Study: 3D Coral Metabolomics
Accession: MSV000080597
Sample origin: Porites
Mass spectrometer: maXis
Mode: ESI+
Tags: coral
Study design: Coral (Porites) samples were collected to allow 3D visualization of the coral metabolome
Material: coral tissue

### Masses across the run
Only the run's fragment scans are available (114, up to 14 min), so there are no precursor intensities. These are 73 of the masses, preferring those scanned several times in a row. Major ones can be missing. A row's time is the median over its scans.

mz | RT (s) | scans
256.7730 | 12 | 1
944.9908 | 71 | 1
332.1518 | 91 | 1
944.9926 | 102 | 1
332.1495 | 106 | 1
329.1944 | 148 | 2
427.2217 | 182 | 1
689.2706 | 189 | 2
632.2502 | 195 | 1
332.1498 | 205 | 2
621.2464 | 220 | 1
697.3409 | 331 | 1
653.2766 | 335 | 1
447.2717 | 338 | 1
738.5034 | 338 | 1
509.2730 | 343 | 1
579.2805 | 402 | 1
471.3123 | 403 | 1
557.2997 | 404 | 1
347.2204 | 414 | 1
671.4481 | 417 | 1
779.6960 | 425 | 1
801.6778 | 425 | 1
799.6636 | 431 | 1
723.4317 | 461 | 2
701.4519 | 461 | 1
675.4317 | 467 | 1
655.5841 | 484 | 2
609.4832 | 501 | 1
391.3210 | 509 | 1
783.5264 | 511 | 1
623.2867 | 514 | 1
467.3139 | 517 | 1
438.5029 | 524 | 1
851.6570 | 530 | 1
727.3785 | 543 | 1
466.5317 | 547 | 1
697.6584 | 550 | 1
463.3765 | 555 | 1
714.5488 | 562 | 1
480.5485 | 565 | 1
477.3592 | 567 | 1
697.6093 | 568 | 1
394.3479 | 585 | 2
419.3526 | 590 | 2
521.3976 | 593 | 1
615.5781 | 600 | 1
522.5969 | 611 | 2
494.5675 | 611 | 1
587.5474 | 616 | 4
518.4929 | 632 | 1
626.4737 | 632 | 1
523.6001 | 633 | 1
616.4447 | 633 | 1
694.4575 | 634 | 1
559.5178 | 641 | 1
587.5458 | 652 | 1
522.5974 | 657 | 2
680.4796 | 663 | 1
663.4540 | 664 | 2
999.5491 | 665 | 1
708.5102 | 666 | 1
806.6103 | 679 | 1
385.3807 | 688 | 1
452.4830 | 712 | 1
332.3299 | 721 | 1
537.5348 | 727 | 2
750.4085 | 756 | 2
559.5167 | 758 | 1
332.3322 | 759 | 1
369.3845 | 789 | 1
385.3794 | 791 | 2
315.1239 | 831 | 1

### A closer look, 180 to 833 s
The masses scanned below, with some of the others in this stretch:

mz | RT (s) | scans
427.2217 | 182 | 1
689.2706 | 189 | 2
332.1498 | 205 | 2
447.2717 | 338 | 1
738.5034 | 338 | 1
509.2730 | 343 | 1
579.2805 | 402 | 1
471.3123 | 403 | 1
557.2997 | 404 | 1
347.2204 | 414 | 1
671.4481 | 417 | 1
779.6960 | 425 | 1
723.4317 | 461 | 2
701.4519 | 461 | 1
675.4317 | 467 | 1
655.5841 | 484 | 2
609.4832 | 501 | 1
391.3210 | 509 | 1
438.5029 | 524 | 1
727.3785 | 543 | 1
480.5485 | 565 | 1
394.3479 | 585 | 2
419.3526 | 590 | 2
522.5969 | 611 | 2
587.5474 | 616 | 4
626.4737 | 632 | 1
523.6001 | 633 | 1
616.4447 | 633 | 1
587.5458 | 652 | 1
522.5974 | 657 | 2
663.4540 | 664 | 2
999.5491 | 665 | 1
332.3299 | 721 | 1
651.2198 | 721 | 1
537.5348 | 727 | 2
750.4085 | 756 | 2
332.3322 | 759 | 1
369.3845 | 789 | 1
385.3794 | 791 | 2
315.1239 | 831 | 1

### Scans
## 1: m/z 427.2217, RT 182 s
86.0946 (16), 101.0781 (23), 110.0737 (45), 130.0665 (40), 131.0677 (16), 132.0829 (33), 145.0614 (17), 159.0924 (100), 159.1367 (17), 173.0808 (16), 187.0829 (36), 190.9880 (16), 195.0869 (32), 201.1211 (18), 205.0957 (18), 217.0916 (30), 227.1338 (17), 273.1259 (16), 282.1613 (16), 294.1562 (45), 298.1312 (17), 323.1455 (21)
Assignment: Fragments with one fitting formula: 130.0665 C9H8N+.

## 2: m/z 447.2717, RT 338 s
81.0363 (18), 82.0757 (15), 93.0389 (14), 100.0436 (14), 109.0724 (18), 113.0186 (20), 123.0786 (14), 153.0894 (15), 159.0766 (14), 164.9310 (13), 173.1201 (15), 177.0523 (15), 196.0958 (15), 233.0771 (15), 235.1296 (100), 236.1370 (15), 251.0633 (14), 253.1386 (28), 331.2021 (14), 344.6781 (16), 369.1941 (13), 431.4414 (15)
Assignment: Ion formula probably C24H40NaO6+. Some main peaks are unassigned, so the spectrum may be mixed.

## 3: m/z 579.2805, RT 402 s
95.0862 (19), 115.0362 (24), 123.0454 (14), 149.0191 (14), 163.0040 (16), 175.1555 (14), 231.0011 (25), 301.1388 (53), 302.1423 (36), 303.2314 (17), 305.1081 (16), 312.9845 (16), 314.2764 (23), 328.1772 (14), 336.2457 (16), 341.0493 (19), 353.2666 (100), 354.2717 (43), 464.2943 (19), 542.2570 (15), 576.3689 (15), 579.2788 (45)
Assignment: Ion formula probably C25H48NaO11S+. Confidence 0.58.
Fragment ions:
- 579.2788 C25H48NaO11S+ precursor
- 341.0493 C9H18NaO10S+
- 305.1081 C9H21O11+
- 163.0040 C3H8NaO4S+
- 115.0362 C3H8NaO3+
- 95.0862 C7H11+

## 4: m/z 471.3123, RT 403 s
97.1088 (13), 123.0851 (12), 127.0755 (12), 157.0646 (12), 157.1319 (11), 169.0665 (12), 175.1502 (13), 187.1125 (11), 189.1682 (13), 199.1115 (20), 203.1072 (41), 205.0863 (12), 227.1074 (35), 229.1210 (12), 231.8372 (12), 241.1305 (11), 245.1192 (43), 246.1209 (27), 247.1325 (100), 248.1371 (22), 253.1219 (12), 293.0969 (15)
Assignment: No annotation.

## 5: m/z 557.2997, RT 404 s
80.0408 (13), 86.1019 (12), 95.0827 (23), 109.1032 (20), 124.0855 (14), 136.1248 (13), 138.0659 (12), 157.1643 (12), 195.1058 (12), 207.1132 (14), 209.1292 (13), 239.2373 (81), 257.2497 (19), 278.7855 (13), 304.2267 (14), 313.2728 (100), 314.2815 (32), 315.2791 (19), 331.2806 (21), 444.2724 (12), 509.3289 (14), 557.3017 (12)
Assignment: Tentatively the lipid SQMG 16:0 (C25H48O11S, [M+H]+).

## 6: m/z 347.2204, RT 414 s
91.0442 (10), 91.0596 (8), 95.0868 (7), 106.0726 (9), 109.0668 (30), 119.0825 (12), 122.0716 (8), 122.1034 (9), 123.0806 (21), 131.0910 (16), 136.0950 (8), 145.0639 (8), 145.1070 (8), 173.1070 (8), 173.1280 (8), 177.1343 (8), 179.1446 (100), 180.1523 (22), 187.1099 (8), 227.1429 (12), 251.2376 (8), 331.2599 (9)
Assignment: Likely formula C21H30O4 ([M+H]+, ion C21H31O4+).

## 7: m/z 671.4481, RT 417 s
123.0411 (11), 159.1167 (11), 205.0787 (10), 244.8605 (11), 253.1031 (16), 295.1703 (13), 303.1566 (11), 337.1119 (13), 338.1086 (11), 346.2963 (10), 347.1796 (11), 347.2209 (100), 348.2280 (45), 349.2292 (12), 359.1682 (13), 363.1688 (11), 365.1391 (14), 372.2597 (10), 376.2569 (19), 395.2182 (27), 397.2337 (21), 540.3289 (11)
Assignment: Fragments with one fitting formula: 159.1167 C12H15+.

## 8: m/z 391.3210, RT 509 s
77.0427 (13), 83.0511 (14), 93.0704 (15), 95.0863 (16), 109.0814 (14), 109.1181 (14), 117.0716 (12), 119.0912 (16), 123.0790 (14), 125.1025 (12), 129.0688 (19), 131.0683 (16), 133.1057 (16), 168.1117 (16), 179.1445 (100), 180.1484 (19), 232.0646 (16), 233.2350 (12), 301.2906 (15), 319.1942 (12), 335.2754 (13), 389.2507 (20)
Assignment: Ion formula probably C25H43O3+. Some main peaks are unassigned, so the spectrum may be mixed.

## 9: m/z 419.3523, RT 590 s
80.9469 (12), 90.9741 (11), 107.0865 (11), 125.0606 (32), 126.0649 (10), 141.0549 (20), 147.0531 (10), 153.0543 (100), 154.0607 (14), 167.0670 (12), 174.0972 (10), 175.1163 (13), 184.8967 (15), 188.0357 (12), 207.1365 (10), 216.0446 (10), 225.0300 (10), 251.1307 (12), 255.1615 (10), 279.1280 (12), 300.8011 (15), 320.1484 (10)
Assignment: Ion formula probably C27H47O3+. Confidence 0.84.
Fragment ions:
- 207.1365 C13H19O2+
- 153.0543 C8H9O3+
- 141.0549 C7H9O3+
- 125.0606 C7H9O2+
- 107.0865 C8H11+

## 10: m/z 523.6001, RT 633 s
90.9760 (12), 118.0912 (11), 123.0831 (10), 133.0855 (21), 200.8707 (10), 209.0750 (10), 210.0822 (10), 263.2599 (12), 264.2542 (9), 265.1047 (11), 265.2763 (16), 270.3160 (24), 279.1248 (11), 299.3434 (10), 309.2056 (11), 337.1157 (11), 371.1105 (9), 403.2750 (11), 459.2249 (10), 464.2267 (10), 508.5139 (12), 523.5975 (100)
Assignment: Ion formula probably C36H76N+. The selected precursor is its M+1 isotope peak.

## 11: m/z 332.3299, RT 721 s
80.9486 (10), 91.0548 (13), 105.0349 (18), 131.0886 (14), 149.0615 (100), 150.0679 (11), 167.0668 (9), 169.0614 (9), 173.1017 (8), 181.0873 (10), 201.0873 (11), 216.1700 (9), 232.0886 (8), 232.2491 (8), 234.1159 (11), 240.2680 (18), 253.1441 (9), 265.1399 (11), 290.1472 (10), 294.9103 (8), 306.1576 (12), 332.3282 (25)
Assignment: Ion formula probably C23H42N+. Some main peaks are unassigned, so the spectrum may be mixed.

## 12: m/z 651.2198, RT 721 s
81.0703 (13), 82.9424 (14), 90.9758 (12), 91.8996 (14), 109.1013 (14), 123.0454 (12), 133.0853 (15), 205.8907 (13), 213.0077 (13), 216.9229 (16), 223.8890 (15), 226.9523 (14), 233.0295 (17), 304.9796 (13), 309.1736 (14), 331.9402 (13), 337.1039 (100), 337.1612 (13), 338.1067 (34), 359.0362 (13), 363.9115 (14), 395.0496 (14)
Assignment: Fragments with one fitting formula: 109.1013 C8H13+, 81.0703 C6H9+.

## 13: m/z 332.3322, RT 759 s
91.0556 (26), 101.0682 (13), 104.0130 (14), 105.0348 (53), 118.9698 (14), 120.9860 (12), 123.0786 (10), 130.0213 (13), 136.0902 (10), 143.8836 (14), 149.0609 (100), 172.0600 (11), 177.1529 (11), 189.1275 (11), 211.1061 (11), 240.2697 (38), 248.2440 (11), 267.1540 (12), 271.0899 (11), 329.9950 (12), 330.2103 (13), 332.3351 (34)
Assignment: Ion formula probably C23H42N+. Some main peaks are unassigned, so the spectrum may be mixed.

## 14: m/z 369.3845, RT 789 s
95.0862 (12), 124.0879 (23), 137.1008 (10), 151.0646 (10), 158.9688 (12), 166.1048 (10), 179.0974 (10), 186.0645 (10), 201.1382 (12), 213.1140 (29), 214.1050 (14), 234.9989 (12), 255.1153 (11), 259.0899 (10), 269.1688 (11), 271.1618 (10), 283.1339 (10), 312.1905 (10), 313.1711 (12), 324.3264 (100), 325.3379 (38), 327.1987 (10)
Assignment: Ion formula probably C23H49N2O+. Some main peaks are unassigned, so the spectrum may be mixed.

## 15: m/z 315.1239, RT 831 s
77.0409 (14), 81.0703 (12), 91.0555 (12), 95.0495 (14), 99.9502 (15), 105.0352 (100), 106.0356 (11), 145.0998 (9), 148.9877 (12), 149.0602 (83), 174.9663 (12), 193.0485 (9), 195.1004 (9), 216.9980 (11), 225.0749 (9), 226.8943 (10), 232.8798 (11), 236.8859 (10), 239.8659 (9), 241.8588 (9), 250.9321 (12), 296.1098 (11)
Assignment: Ion formula C18H19O5+; adduct and structure open. Some main peaks are unassigned, so the spectrum may be mixed.

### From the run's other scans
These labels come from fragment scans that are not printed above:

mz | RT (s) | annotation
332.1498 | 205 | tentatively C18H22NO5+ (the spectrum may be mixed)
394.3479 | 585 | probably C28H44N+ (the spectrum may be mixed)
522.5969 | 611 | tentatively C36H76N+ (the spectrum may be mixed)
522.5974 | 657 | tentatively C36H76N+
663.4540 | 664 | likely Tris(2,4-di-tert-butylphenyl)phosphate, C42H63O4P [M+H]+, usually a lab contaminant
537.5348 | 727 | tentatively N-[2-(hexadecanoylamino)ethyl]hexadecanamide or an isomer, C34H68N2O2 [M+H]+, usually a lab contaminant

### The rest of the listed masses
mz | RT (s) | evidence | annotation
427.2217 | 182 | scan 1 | unknown
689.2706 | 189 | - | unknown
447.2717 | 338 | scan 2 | tentatively C24H40NaO6+ (the spectrum may be mixed)
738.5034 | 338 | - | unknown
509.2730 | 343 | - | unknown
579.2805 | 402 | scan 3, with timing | probably [M+Na]+ of the molecule that gives 557.2997 (tentatively SQMG 16:0)
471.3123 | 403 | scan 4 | unknown
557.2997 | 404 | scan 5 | tentatively SQMG 16:0, C25H48O11S [M+H]+
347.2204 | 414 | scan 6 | probably C21H30O4 [M+H]+
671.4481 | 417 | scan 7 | unknown
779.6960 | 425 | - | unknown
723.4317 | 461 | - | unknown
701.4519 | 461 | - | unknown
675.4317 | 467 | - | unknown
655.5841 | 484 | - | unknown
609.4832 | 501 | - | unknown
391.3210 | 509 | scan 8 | tentatively C25H43O3+ (the spectrum may be mixed)
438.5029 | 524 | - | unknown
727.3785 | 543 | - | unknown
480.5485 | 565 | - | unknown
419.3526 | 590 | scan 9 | tentatively C27H47O3+
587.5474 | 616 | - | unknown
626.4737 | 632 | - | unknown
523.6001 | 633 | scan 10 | perhaps an isotope peak of C36H76N+
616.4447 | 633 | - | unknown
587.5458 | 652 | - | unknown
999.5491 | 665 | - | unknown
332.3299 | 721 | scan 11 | tentatively C23H42N+ (the spectrum may be mixed)
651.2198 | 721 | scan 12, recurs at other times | unknown (perhaps background, or a peak's tail)
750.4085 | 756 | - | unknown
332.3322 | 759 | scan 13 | tentatively C23H42N+ (the spectrum may be mixed)
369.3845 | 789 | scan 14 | tentatively C23H49N2O+ (the spectrum may be mixed)
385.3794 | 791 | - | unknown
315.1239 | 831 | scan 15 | probably C18H19O5+ (the spectrum may be mixed)

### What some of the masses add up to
- At 404 s, 2 masses probably come from one molecule, tentatively SQMG 16:0 (C25H48O11S): 557.2997 [M+H]+ and 579.2805 [M+Na]+.